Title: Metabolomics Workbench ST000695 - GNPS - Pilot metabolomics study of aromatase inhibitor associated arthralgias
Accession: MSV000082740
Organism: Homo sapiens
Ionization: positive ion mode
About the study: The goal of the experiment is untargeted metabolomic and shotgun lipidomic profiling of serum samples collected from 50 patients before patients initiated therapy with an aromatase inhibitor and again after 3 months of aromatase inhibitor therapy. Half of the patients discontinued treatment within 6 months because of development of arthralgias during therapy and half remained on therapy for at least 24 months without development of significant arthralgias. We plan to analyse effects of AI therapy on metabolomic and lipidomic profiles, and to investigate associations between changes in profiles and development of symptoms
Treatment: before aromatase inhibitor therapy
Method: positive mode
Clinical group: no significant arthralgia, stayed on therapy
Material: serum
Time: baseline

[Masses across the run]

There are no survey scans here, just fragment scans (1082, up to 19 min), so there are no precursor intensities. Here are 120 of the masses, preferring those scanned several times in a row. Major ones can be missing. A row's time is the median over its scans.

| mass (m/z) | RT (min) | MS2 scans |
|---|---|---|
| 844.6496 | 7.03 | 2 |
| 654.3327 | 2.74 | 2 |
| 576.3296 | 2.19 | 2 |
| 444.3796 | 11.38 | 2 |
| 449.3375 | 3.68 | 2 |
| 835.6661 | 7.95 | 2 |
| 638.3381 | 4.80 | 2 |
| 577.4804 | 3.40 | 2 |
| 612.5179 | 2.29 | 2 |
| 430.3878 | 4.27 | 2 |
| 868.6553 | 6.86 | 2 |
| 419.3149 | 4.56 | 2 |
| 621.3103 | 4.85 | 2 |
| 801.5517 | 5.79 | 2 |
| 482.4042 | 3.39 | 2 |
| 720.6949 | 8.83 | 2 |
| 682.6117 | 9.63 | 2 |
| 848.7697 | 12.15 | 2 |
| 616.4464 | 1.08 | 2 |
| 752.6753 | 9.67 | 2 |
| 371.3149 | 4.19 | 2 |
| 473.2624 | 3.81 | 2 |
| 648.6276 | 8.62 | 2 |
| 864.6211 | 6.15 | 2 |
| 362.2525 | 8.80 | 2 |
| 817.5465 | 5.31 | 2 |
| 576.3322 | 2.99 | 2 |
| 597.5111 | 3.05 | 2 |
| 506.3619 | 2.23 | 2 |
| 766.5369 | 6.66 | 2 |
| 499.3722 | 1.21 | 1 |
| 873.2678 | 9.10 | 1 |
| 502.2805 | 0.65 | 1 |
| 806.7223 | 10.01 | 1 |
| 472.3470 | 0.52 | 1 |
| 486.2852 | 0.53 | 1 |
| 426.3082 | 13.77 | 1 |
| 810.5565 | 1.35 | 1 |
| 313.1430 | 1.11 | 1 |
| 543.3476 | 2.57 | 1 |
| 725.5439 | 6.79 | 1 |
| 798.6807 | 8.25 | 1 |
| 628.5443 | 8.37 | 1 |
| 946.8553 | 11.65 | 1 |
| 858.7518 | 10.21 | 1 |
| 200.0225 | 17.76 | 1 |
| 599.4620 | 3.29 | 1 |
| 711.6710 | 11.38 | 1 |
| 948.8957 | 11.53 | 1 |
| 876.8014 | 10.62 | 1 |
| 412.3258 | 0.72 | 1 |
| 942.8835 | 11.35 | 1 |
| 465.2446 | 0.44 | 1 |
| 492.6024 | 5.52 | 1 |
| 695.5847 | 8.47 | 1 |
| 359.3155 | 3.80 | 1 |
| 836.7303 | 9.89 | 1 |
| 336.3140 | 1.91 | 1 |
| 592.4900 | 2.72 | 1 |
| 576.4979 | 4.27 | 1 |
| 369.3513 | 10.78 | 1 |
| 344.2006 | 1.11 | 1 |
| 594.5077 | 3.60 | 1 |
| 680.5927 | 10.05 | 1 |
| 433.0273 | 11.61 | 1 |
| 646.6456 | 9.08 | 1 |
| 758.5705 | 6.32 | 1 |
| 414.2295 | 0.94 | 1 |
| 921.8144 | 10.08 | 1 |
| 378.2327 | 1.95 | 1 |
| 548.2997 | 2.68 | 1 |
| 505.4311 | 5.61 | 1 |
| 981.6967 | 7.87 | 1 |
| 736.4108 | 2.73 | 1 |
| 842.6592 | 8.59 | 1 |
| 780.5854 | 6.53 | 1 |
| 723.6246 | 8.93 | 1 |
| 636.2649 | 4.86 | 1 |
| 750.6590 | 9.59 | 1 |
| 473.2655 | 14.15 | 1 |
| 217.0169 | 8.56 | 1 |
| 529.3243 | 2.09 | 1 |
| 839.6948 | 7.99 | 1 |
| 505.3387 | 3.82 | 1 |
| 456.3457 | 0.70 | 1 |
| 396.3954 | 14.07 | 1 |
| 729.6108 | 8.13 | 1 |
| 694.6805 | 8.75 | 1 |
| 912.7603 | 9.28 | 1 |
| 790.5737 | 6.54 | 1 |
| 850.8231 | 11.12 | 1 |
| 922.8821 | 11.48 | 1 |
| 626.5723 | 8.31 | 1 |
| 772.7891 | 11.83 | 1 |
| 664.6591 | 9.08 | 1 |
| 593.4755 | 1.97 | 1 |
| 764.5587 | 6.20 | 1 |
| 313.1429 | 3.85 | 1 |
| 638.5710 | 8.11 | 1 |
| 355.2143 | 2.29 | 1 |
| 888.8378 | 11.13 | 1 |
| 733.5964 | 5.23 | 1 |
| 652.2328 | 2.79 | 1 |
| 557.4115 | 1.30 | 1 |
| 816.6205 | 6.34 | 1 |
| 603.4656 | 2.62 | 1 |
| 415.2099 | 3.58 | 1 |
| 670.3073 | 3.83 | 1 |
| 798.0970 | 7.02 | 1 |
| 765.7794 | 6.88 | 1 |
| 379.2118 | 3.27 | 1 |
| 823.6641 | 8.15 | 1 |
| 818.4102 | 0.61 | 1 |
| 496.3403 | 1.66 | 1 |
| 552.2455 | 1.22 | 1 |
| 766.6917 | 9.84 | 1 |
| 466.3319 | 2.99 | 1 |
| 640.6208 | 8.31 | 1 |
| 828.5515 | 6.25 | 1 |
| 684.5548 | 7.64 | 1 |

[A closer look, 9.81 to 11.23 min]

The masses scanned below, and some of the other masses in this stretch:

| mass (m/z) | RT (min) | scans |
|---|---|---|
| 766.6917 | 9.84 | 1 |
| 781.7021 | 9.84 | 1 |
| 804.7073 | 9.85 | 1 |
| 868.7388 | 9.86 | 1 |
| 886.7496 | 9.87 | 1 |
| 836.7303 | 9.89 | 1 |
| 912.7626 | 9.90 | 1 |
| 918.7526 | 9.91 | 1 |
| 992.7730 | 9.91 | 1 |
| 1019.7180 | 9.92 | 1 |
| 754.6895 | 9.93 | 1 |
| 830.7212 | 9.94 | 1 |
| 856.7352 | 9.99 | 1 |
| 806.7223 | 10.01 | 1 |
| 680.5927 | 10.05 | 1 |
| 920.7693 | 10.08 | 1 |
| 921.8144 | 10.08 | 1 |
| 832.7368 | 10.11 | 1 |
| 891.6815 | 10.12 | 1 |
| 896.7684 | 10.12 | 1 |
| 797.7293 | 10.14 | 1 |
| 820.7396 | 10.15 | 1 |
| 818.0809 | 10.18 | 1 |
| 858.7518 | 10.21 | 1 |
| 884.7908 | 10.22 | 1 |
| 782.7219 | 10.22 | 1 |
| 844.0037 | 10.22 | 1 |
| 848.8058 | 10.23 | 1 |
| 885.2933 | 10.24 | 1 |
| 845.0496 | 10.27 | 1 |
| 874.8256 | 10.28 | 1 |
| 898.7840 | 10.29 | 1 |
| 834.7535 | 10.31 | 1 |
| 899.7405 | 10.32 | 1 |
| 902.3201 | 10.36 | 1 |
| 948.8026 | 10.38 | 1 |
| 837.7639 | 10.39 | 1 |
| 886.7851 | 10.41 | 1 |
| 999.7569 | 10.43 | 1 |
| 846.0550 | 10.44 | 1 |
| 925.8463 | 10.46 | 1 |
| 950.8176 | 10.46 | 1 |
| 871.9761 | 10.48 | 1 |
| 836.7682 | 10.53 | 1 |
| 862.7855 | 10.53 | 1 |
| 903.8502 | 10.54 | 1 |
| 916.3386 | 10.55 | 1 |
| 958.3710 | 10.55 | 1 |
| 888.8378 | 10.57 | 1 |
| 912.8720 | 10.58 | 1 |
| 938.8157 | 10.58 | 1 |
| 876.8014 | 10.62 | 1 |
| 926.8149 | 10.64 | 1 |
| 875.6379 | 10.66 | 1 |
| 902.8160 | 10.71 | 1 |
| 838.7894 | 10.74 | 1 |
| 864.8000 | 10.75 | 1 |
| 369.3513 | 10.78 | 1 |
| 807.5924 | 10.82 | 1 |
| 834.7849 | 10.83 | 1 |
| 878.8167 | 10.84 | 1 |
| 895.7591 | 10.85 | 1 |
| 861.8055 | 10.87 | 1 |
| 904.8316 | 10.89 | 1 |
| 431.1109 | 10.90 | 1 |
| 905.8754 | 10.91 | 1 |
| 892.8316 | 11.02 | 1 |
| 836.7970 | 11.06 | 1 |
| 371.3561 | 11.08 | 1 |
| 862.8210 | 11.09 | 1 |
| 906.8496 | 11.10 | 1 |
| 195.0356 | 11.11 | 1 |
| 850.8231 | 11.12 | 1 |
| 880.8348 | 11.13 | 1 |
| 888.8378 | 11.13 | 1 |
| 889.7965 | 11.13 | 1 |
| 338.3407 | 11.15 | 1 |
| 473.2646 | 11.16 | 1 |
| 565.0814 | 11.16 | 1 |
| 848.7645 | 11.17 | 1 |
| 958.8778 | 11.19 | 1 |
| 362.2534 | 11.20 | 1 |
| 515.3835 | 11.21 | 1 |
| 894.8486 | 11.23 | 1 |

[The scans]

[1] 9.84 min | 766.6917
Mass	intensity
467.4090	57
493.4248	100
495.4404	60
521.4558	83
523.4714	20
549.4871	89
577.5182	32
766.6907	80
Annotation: Lipid: TG 44:1 (C47H88O6, [M+NH4]+). Only the total of carbons and double bonds is known.
Peak formulas, by exact mass: 467.4090 C29H55O4+ | 493.4248 C31H57O4+ | 495.4404 C31H59O4+ | 521.4558 C33H61O4+ | 523.4714 C33H63O4+ | 549.4871 C35H65O4+ | 577.5182 C37H69O4+ | 766.6907 precursor

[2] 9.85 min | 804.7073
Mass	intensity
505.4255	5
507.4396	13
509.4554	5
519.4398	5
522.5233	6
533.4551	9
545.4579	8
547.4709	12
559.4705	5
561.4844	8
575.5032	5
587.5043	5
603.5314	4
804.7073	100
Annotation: The ion is C50H94NO6+. Class: Glycerolipids.
Peak formulas, by exact mass: 505.4255 C32H57O4+ | 507.4396 C32H59O4+ | 509.4554 C32H61O4+ | 519.4398 C33H59O4+ | 522.5233 C34H68NO2+ | 533.4551 C34H61O4+ | 545.4579 C35H61O4+ | 547.4709 C35H63O4+ | 559.4705 C36H63O4+ | 575.5032 C37H67O4+ | 587.5043 C38H67O4+ | 804.7073 precursor

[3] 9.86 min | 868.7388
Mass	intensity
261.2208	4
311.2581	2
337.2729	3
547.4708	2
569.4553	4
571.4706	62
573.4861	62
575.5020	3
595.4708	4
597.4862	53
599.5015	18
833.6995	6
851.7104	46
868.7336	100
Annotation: [M+NH4]+ of TG 52:6, C55H94O6 (rule-based lipid annotation).
Peak formulas, by exact mass: 261.2208 C18H29O+ | 337.2729 C21H37O3+ | 569.4553 C37H61O4+ | 571.4706 C37H63O4+ | 573.4861 C37H65O4+ | 575.5020 C37H67O4+ | 595.4708 C39H63O4+ | 597.4862 C39H65O4+ | 599.5015 C39H67O4+ | 833.6995 C55H93O5+ | 851.7104 C55H95O6+ | 868.7336 precursor

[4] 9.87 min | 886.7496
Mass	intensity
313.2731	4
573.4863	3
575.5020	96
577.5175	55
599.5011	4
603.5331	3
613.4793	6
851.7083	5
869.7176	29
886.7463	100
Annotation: Ion formula probably C55H100NO7+.
Peak formulas, by exact mass: 313.2731 C19H37O3+ | 575.5020 C37H67O4+ | 577.5175 C37H69O4+ | 599.5011 C39H67O4+ | 851.7083 C55H95O6+ | 886.7463 precursor

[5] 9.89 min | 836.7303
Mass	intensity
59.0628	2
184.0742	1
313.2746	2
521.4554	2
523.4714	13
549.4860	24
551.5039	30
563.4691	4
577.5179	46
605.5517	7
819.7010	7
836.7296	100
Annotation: Ion formula probably C51H98NO7+.
Peak formulas, by exact mass: 313.2746 C19H37O3+ | 523.4714 C33H63O4+ | 549.4860 C35H65O4+ | 551.5039 C35H67O4+ | 563.4691 C35H63O5+ | 577.5179 C37H69O4+ | 605.5517 C39H73O4+ | 836.7296 precursor

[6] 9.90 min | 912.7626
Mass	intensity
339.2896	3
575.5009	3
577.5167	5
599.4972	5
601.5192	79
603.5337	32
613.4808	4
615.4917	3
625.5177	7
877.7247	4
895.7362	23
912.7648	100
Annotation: Ion formula probably C57H102NO7+.
Peak formulas, by exact mass: 339.2896 C21H39O3+ | 577.5167 C37H69O4+ | 601.5192 C39H69O4+ | 603.5337 C39H71O4+ | 613.4808 C39H65O5+ | 625.5177 C41H69O4+ | 877.7247 C57H97O6+ | 895.7362 C57H99O7+ | 912.7648 precursor

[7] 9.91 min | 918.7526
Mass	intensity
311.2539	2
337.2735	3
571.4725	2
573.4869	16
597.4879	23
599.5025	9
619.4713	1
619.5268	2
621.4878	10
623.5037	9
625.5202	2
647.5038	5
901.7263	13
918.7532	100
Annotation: Level 3: TG 56:9 | C59H96O6 | [M+NH4]+. Only the total of carbons and double bonds is known.
Peak formulas, by exact mass: 337.2735 C21H37O3+ | 571.4725 C37H63O4+ | 573.4869 C37H65O4+ | 597.4879 C39H65O4+ | 599.5025 C39H67O4+ | 619.4713 C41H63O4+ | 619.5268 C39H71O5+ | 621.4878 C41H65O4+ | 623.5037 C41H67O4+ | 625.5202 C41H69O4+ | 647.5038 C43H67O4+ | 901.7263 C59H97O6+ | 918.7532 precursor

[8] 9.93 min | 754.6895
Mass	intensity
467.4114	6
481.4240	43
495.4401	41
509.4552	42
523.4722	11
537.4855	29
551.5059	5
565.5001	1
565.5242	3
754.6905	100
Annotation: [M+NH4]+ of TG 43:0, C46H88O6 (rule-based lipid annotation).
Peak formulas, by exact mass: 467.4114 C29H55O4+ | 481.4240 C30H57O4+ | 495.4401 C31H59O4+ | 509.4552 C32H61O4+ | 523.4722 C33H63O4+ | 537.4855 C34H65O4+ | 551.5059 C35H67O4+ | 754.6905 precursor

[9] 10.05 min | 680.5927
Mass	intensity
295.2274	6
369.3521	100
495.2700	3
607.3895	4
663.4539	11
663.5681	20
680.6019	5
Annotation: C45H78NO3+; most likely C45H74O3 as [M+NH4]+. No structure assigned. Class: Steroids and steroid derivatives.
Possible structures for C45H74O3 [M+NH4]+ (probability): CCCCCc1oc(CCCCCCC(=O)OC2CCC3(C)C(=CCC4C3CCC3(C)C(C(C)CCCC(C)C)CCC43)C2)c(C)c1C, p=0.14 | CCCc1oc(CCCCCCCCC(=O)OC2CCC3(C)C(=CCC4C3CCC3(C)C(C(C)CCCC(C)C)CCC43)C2)c(C)c1C, p=0.10 | none of these, p=0.76
Peak formulas, by exact mass: 295.2274 C18H31O3+ | 369.3521 C27H45+ | 663.5681 C45H75O3+ | 680.6019 precursor

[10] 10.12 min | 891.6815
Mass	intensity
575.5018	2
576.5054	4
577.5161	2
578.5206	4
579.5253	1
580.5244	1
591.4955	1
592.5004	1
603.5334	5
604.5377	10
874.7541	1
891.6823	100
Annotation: Ion formula probably C55H96KO6+.
Peak formulas, by exact mass: 575.5018 C37H67O4+ | 576.5054 C39H69K+• | 578.5206 C39H71K+• | 591.4955 C37H67O5+ | 603.5334 C39H71O4+ | 604.5377 C41H73K+• | 891.6823 precursor

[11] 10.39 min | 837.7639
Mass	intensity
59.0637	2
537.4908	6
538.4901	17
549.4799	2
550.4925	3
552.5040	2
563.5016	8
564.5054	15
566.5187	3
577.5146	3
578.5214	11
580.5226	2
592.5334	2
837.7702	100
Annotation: The ion is C51H101N2O6+. This ion alone may not settle the call.

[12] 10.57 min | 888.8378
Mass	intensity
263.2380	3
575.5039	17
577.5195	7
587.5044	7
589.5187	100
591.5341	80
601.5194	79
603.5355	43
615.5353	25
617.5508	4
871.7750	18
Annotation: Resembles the [M+NH4]+ spectrum of TG O-52:3 (m/z 860.8066); the precursor differs by +C2H4. That gives C57H106O5 ([M+NH4]+). The link is tentative.
Peak formulas, by exact mass: 263.2380 C18H31O+ | 575.5039 C37H67O4+ | 589.5187 C38H69O4+ | 591.5341 C38H71O4+ | 617.5508 C40H73O4+

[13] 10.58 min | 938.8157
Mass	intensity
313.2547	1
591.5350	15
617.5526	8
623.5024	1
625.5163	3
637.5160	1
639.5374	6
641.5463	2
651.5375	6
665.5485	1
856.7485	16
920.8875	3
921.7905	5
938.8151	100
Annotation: triacylglycerol; TG 57:6; C60H104O6; [M+NH4]+. Sum composition; the individual chains are not resolved.
Peak formulas, by exact mass: 313.2547 C22H33O+ | 591.5350 C38H71O4+ | 617.5526 C40H73O4+ | 623.5024 C41H67O4+ | 625.5163 C41H69O4+ | 637.5160 C42H69O4+ | 639.5374 C42H71O4+ | 651.5375 C43H71O4+ | 665.5485 C44H73O4+ | 856.7485 C55H100O6+• | 921.7905 C60H105O6+ | 938.8151 precursor

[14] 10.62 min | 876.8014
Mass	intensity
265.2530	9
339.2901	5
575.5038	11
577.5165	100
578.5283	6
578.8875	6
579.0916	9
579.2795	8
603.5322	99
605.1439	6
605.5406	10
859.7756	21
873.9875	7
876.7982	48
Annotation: Level 3: TG 52:2 | C55H102O6 | [M+NH4]+. Only the total of carbons and double bonds is known.
Peak formulas, by exact mass: 265.2530 C18H33O+ | 339.2901 C21H39O3+ | 575.5038 C37H67O4+ | 577.5165 C37H69O4+ | 603.5322 C39H71O4+ | 859.7756 C55H103O6+ | 876.7982 precursor

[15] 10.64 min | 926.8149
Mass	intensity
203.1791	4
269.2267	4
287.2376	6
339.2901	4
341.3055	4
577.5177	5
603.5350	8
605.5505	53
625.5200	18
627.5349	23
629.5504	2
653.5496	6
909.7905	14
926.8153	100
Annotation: Lipid: TG 56:5 (C59H104O6, [M+NH4]+).
Peak formulas, by exact mass: 203.1791 C15H23+ | 269.2267 C20H29+ | 287.2376 C20H31O+ | 339.2901 C21H39O3+ | 341.3055 C21H41O3+ | 577.5177 C37H69O4+ | 603.5350 C39H71O4+ | 605.5505 C39H73O4+ | 625.5200 C41H69O4+ | 627.5349 C41H71O4+ | 653.5496 C43H73O4+ | 909.7905 C59H105O6+ | 926.8153 precursor

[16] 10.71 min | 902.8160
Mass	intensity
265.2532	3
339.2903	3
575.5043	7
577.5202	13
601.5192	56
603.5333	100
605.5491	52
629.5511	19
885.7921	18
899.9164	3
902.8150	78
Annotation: triacylglycerol; TG 54:3; C57H104O6; [M+NH4]+.
Peak formulas, by exact mass: 575.5043 C37H67O4+ | 577.5202 C37H69O4+ | 601.5192 C39H69O4+ | 603.5333 C39H71O4+ | 605.5491 C39H73O4+ | 629.5511 C41H73O4+ | 885.7921 C57H105O6+ | 902.8150 precursor

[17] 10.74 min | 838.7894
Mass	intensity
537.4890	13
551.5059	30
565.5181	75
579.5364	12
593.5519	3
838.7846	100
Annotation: triacylglycerol; TG 49:0; C52H100O6; [M+NH4]+.
Peak formulas, by exact mass: 537.4890 C34H65O4+ | 551.5059 C35H67O4+ | 565.5181 C36H69O4+ | 579.5364 C37H71O4+ | 838.7846 precursor

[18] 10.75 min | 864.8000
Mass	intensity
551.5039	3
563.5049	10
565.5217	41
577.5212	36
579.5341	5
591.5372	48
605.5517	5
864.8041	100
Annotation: Level 3: TG 51:1 | C54H102O6 | [M+NH4]+. Only the total of carbons and double bonds is known.
Peak formulas, by exact mass: 551.5039 C35H67O4+ | 563.5049 C36H67O4+ | 565.5217 C36H69O4+ | 577.5212 C37H69O4+ | 579.5341 C37H71O4+ | 591.5372 C38H71O4+ | 605.5517 C39H73O4+ | 864.8041 precursor

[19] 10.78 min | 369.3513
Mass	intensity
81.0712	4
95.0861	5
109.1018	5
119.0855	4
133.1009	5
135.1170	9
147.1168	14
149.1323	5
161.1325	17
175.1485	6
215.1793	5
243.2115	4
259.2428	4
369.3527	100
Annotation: The ion is C27H45+. Class: Steroids and steroid derivatives.
Peak formulas, by exact mass: 95.0861 C7H11+ | 109.1018 C8H13+ | 119.0855 C9H11+ | 133.1009 C10H13+ | 135.1170 C10H15+ | 147.1168 C11H15+ | 149.1323 C11H17+ | 161.1325 C12H17+ | 175.1485 C13H19+ | 215.1793 C16H23+ | 243.2115 C18H27+ | 259.2428 C19H31+ | 369.3527 precursor

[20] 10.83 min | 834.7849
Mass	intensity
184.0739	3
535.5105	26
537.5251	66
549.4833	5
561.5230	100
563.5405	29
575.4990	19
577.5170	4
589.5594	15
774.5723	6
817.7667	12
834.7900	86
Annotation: C53H104NO5+; most likely C53H100O5 as [M+NH4]+. No structure assigned. Class: Glycerolipids.
Peak formulas, by exact mass: 535.5105 C35H67O3+ | 537.5251 C35H69O3+ | 561.5230 C37H69O3+ | 563.5405 C37H71O3+ | 589.5594 C39H73O3+ | 817.7667 C53H101O5+ | 834.7900 precursor

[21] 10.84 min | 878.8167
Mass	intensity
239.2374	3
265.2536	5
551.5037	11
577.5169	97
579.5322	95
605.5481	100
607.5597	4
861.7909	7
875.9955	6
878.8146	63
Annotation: Level 3: TG 52:1 | C55H104O6 | [M+NH4]+.
Peak formulas, by exact mass: 265.2536 C18H33O+ | 551.5037 C35H67O4+ | 577.5169 C37H69O4+ | 579.5322 C37H71O4+ | 605.5481 C39H73O4+ | 861.7909 C55H105O6+ | 878.8146 precursor

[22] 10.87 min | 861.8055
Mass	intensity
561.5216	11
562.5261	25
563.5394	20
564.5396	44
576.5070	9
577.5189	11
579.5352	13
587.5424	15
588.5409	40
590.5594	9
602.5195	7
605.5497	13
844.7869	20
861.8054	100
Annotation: Ion formula probably C55H106NO5+. What was isolated is the M+1 isotope of that ion.

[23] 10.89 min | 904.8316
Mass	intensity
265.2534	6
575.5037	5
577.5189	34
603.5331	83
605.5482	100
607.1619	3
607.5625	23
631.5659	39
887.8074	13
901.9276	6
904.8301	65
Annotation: triacylglycerol; TG 54:2; C57H106O6; [M+NH4]+. Sum composition; the individual chains are not resolved.
Peak formulas, by exact mass: 265.2534 C18H33O+ | 575.5037 C37H67O4+ | 577.5189 C37H69O4+ | 603.5331 C39H71O4+ | 605.5482 C39H73O4+ | 631.5659 C41H75O4+ | 887.8074 C57H107O6+ | 904.8301 precursor

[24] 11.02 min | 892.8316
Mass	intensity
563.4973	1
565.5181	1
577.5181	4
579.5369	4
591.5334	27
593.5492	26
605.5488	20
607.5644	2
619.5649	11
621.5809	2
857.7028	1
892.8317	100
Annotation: Level 3: TG 53:1 | C56H106O6 | [M+NH4]+. Sum composition; the individual chains are not resolved.
Peak formulas, by exact mass: 565.5181 C36H69O4+ | 577.5181 C37H69O4+ | 579.5369 C37H71O4+ | 591.5334 C38H71O4+ | 593.5492 C38H73O4+ | 605.5488 C39H73O4+ | 607.5644 C39H75O4+ | 619.5649 C40H75O4+ | 621.5809 C40H77O4+ | 892.8317 precursor

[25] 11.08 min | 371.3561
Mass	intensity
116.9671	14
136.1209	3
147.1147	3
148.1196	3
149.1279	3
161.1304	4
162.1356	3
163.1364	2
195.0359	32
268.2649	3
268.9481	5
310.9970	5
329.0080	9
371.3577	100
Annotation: Fragments with one fitting formula: 149.1279 C6H17N2O2+.

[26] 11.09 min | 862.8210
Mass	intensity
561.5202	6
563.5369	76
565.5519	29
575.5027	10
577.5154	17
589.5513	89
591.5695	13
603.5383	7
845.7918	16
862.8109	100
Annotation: The ion is C55H108NO5+. This ion alone may not settle the call.

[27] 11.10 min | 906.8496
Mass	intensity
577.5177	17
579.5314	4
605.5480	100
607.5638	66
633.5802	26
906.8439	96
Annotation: Lipid: TG 54:1 (C57H108O6, [M+NH4]+). Only the total of carbons and double bonds is known.
Peak formulas, by exact mass: 577.5177 C37H69O4+ | 605.5480 C39H73O4+ | 607.5638 C39H75O4+ | 633.5802 C41H77O4+ | 906.8439 precursor

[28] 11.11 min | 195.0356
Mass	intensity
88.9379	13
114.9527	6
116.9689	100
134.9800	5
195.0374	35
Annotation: Likely inorganic or metal-containing ion.

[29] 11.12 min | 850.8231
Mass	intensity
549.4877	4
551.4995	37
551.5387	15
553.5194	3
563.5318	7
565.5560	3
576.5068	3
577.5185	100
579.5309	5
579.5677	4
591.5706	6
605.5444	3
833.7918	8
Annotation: Ion formula probably C54H108NO5+.

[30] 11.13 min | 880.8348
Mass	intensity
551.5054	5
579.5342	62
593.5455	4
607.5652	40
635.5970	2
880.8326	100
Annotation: Level 3: TG 52:0 | C55H106O6 | [M+NH4]+. Sum composition; the individual chains are not resolved.
Peak formulas, by exact mass: 551.5054 C35H67O4+ | 579.5342 C37H71O4+ | 607.5652 C39H75O4+ | 880.8326 precursor

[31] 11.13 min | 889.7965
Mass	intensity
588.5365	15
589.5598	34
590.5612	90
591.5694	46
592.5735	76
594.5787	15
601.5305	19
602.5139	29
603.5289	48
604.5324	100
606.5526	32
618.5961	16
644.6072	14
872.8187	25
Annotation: The ion is C55H105N2O6+. This ion alone may not settle the call.
Peak formulas, by exact mass: 588.5365 C38H70NO3+ | 589.5598 C39H73O3+ | 591.5694 C39H75O3+ | 601.5305 C38H69N2O3+ | 602.5139 C38H68NO4+ | 603.5289 C34H71N2O6+ | 604.5324 C38H70NO4+

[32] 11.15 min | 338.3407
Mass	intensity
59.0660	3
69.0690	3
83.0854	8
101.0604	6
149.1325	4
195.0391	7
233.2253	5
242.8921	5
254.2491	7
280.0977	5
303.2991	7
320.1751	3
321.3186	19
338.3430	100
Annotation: The ion is C22H44NO+.

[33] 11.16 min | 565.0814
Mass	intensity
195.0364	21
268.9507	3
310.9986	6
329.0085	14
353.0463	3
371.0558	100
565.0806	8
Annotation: Formula candidates: C27H22N2O8PS+ 0.09.

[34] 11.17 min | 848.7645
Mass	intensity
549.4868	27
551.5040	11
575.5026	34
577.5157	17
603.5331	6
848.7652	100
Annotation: Lipid: TG 50:2 (C53H98O6, [M+NH4]+).
Peak formulas, by exact mass: 549.4868 C35H65O4+ | 551.5040 C35H67O4+ | 575.5026 C37H67O4+ | 603.5331 C39H71O4+ | 848.7652 precursor

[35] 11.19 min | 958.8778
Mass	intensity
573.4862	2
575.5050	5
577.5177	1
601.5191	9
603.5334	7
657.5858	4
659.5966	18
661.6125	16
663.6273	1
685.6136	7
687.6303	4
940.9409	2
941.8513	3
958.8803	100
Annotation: Lipid: TG 58:3 (C61H112O6, [M+NH4]+). Sum composition; the individual chains are not resolved.
Peak formulas, by exact mass: 573.4862 C37H65O4+ | 575.5050 C37H67O4+ | 577.5177 C37H69O4+ | 601.5191 C39H69O4+ | 603.5334 C39H71O4+ | 657.5858 C43H77O4+ | 659.5966 C43H79O4+ | 661.6125 C43H81O4+ | 663.6273 C43H83O4+ | 685.6136 C45H81O4+ | 687.6303 C45H83O4+ | 941.8513 C61H113O6+ | 958.8803 precursor

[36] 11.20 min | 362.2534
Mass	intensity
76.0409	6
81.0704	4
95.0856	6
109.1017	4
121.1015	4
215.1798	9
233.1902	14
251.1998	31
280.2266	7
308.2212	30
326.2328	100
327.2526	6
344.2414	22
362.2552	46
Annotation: C18H36NO6+; most likely C18H35NO6 as [M+H]+. No structure assigned. Class: Carboxylic acids and derivatives.
Possible structures for C18H35NO6 [M+H]+ (probability): O=C(O)CNC(=O)CCCCCCCC(O)C(O)CCCCCCO (in silico), p=0.19 | none of these, p=0.81
Peak formulas, by exact mass: 95.0856 C7H11+ | 121.1015 C9H13+ | 215.1798 C16H23+ | 233.1902 C16H25O+ | 251.1998 C16H27O2+ | 280.2266 C17H30NO2+ | 308.2212 C18H30NO3+ | 326.2328 C18H32NO4+ | 362.2552 precursor

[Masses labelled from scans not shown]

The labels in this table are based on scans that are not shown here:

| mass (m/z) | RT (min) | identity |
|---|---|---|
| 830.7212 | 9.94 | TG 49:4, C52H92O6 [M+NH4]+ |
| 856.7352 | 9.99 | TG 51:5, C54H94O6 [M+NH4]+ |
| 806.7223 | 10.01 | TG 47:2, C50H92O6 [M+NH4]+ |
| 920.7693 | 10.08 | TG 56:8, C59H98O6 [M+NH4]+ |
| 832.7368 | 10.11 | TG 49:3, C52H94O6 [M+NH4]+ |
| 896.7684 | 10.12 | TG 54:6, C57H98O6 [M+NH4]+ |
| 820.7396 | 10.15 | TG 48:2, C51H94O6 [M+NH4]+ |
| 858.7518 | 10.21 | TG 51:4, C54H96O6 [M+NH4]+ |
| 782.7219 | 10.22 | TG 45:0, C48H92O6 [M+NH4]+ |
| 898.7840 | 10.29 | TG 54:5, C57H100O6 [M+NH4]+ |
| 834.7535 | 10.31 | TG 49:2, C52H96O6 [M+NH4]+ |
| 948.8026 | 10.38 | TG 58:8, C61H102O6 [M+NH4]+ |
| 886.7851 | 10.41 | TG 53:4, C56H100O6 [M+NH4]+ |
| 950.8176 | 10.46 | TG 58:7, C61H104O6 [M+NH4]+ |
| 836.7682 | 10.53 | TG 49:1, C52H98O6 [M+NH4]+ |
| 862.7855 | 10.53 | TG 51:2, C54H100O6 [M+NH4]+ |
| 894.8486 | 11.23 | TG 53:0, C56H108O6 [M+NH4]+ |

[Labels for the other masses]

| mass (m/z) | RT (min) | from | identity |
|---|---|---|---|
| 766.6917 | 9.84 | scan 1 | TG 44:1, C47H88O6 [M+NH4]+ |
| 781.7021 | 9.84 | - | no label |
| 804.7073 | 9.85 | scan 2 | C50H94NO6+ |
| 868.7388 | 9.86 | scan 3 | TG 52:6, C55H94O6 [M+NH4]+ |
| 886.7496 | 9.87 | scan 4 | tentatively C55H100NO7+ |
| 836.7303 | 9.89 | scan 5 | tentatively C51H98NO7+ |
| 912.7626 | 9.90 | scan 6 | tentatively C57H102NO7+ |
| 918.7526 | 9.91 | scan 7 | TG 56:9, C59H96O6 [M+NH4]+ |
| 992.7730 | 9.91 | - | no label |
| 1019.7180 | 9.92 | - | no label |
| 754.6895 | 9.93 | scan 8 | TG 43:0, C46H88O6 [M+NH4]+ |
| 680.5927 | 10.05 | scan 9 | probably C45H74O3 [M+NH4]+ |
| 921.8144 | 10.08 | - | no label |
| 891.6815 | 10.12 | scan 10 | tentatively C55H96KO6+ |
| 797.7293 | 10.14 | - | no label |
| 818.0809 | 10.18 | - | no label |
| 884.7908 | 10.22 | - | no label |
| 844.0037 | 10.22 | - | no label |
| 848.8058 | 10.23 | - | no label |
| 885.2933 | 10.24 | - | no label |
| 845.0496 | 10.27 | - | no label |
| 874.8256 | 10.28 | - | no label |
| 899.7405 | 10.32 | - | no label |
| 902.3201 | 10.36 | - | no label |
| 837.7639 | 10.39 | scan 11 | probably C51H101N2O6+ |
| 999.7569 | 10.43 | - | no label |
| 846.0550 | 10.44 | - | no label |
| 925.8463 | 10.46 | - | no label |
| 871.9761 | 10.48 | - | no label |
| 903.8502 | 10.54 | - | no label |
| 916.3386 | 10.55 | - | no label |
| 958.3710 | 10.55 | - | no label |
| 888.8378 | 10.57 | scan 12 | probably C57H106O5 [M+NH4]+ |
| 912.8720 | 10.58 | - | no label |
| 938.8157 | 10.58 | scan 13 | TG 57:6, C60H104O6 [M+NH4]+ |
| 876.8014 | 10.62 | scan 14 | TG 52:2, C55H102O6 [M+NH4]+ |
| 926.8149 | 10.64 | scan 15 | TG 56:5, C59H104O6 [M+NH4]+ |
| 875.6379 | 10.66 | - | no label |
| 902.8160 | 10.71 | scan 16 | TG 54:3, C57H104O6 [M+NH4]+ |
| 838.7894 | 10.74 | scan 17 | TG 49:0, C52H100O6 [M+NH4]+ |
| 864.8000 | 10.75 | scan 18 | TG 51:1, C54H102O6 [M+NH4]+ |
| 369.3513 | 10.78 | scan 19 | C27H45+ |
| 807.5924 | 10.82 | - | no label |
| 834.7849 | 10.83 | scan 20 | probably C53H100O5 [M+NH4]+ |
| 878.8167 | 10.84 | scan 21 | TG 52:1, C55H104O6 [M+NH4]+ |
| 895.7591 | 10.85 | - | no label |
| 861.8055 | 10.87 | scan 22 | perhaps an isotope peak of C55H106NO5+ |
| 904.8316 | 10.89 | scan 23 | TG 54:2, C57H106O6 [M+NH4]+ |
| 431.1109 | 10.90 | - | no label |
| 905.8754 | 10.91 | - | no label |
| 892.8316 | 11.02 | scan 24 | TG 53:1, C56H106O6 [M+NH4]+ |
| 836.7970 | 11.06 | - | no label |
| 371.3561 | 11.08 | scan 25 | no label |
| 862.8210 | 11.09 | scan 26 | probably C55H108NO5+ |
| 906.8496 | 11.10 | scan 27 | TG 54:1, C57H108O6 [M+NH4]+ |
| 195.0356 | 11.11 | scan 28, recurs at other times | probably an inorganic or metal-containing ion (perhaps background, or a peak's tail) |
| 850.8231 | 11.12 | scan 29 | tentatively C54H108NO5+ |
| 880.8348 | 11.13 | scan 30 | TG 52:0, C55H106O6 [M+NH4]+ |
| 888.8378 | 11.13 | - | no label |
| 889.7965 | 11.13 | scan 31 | probably C55H105N2O6+ |
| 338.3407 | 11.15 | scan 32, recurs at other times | probably C22H44NO+ (perhaps background, or a peak's tail) |
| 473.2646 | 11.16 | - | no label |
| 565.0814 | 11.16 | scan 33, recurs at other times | no label (perhaps background, or a peak's tail) |
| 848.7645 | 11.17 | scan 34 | TG 50:2, C53H98O6 [M+NH4]+ |
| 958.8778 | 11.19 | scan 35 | TG 58:3, C61H112O6 [M+NH4]+ |
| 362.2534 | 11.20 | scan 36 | probably C18H35NO6 [M+H]+ |
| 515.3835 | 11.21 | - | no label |